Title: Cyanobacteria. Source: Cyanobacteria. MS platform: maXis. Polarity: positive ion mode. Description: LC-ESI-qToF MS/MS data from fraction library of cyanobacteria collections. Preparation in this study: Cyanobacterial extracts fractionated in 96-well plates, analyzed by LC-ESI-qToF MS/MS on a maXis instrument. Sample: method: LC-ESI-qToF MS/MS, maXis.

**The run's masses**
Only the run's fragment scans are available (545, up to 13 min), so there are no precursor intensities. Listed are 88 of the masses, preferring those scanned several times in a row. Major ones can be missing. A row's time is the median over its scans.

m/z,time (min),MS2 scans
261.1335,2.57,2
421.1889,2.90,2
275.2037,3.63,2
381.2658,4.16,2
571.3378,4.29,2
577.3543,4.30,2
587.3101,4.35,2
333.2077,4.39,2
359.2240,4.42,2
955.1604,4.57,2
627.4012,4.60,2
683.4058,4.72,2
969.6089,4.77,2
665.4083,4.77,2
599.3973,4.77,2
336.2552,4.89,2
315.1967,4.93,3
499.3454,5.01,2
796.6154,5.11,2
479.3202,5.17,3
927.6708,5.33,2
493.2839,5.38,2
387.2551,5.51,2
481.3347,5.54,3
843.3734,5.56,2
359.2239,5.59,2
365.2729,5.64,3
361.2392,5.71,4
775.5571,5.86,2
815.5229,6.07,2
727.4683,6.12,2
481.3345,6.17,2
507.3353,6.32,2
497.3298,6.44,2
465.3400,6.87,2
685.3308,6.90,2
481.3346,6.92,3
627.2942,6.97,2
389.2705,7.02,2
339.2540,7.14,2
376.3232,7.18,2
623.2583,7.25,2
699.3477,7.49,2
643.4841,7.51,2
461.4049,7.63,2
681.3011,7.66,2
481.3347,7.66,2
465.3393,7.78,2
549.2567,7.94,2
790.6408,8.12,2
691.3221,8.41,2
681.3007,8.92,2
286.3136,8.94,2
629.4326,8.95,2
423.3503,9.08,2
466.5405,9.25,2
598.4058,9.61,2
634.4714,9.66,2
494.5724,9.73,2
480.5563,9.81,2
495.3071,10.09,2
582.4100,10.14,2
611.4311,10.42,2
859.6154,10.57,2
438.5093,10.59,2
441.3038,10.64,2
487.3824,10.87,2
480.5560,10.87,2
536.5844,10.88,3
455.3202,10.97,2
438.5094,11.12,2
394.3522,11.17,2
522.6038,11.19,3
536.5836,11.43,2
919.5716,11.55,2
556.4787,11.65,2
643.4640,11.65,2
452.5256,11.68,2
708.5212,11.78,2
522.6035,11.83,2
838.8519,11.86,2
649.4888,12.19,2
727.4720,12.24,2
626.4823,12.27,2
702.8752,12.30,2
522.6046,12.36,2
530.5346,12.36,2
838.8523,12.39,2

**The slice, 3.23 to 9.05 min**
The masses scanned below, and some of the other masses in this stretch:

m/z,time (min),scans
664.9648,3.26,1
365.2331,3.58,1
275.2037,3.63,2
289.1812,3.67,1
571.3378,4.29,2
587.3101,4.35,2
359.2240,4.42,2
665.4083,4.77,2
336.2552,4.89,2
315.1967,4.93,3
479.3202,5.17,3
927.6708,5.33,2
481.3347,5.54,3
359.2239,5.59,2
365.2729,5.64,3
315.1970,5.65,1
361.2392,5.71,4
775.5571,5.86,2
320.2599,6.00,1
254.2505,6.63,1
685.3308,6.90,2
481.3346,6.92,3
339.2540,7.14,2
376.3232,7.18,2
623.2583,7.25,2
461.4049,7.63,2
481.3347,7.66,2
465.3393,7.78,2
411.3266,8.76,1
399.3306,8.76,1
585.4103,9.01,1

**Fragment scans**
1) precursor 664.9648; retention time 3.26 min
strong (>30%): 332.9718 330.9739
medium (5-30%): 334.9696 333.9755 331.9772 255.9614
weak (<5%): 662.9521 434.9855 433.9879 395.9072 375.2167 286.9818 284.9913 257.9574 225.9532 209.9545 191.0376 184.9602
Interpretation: Likely inorganic or metal-containing ion. (p = 0.80)

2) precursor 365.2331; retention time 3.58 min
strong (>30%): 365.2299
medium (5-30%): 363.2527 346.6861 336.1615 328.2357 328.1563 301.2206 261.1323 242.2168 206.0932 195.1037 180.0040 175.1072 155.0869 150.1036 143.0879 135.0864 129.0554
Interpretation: Ion formula probably C21H33O5+.

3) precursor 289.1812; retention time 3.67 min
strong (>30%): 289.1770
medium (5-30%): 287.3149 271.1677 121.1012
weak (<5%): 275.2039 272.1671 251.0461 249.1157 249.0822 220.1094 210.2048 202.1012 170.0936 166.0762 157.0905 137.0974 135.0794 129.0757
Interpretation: Ion formula probably C18H25O3+.

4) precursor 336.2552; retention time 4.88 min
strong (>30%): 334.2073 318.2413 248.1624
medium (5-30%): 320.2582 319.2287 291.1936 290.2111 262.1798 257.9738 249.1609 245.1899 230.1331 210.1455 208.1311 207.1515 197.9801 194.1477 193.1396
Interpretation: Ion formula probably C20H34NO3+. (p = 0.86).
Candidates for C20H30O3 [M+NH4]+, with the chance of each: 10% Isosteviol, CC12CCC3C(CCC4C(C)(C(=O)O)CCCC34C)(CC1=O)C2 | 6% Steviol, C=C1CC23CCC4C(C)(C(=O)O)CCCC4(C)C2CCC1(O)C3 | 84% none of these
Peaks: 319.2287 = C20H31O3+ | 318.2413 = C20H32NO2+ | 291.1936 = C18H27O3+ | 290.2111 = C18H28NO2+ | 262.1798 = C16H24NO2+ | 248.1624 = C15H22NO2+ | 245.1899 = C17H25O+ | 208.1311 = C12H18NO2+

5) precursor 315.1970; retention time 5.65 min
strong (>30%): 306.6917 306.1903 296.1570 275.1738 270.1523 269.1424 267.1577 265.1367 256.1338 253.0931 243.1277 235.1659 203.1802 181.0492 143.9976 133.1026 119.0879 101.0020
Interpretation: Ion formula probably C20H27O3+. This scan alone may not settle the call. Some main peaks are unassigned, so the spectrum may be mixed.

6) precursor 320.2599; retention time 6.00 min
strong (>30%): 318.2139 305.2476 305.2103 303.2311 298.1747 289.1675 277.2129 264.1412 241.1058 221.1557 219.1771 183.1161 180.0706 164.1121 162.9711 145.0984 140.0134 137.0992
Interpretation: Ion formula probably C20H34NO2+. This scan alone may not settle the call.

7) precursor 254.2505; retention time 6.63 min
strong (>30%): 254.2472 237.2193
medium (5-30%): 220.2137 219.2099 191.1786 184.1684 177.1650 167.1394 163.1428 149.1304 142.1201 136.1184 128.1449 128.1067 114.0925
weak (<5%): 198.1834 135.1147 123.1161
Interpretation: Ion formula probably C16H32NO+. This scan alone may not settle the call. (p = 0.61).
Peaks: 254.2472 = C16H32NO+ (precursor) | 237.2193 = C16H29O+ | 219.2099 = C16H27+ | 198.1834 = C12H24NO+ | 191.1786 = C14H23+ | 184.1684 = C11H22NO+ | 177.1650 = C13H21+ | 128.1449 = C8H18N+ | 128.1067 = C7H14NO+ | 123.1161 = C9H15+ | 114.0925 = C6H12NO+

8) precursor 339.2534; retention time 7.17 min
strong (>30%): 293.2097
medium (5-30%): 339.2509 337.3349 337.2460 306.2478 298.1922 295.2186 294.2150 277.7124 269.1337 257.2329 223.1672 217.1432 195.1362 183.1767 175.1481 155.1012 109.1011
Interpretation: Ion formula probably C20H35O4+.

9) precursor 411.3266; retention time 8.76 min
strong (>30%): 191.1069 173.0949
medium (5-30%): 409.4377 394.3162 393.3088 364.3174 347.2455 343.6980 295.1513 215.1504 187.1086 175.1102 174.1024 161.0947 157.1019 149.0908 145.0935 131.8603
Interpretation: Ion formula C28H43O2+; adduct and structure open. This scan alone may not settle the call.

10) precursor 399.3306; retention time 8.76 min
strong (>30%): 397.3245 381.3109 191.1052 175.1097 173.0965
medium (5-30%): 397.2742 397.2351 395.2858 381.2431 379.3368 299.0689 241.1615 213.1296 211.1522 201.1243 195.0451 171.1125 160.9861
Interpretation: Ion formula probably C27H43O2+. This scan alone may not settle the call.

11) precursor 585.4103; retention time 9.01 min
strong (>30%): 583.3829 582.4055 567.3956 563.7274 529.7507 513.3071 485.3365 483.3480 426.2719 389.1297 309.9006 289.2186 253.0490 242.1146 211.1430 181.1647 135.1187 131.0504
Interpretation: Ion formula probably C31H57N2O8+. This scan alone may not settle the call. (p = 0.71).
Candidates for C31H56N2O8 [M+H]+, with the chance of each: 30% Bengamide A, CCCCCCCCCCCCCC(=O)OC1CCC(NC(=O)C(OC)C(O)C(O)C(O)C=CC(C)C)C(=O)NC1 | 7% COC(C(=O)NC1CCC(OC(=O)CCCCCCCCCCC(C)C)CNC1=O)C(O)C(O)C(O)C=CC(C)C | 63% none of these
Peaks: 567.3956 = C31H55N2O7+ | 485.3365 = C29H45N2O4+ | 483.3480 = C26H47N2O6+ | 289.2186 = C19H29O2+ | 253.0490 = C15H9O4+ | 211.1430 = C11H19N2O2+ | 131.0504 = C9H7O+

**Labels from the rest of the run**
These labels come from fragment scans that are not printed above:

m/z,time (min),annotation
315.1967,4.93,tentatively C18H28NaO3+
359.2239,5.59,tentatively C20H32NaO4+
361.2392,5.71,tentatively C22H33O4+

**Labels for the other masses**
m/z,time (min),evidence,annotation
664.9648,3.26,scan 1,probably an inorganic or metal-containing ion
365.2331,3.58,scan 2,tentatively C21H33O5+
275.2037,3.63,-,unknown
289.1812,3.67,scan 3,tentatively C18H25O3+
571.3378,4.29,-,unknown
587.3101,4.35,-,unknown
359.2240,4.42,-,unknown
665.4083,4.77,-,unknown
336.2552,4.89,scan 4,tentatively C20H34NO3+
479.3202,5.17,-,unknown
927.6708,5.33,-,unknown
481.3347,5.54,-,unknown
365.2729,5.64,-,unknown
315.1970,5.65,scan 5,tentatively C20H27O3+ (the spectrum may be mixed)
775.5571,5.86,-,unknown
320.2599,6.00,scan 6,tentatively C20H34NO2+
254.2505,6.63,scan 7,tentatively C16H32NO+
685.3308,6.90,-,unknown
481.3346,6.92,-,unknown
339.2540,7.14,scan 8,tentatively C20H35O4+
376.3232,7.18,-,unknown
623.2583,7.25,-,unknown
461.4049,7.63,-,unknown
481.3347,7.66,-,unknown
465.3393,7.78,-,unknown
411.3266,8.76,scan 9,probably C28H43O2+
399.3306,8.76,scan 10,tentatively C27H43O2+
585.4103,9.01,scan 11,tentatively C31H57N2O8+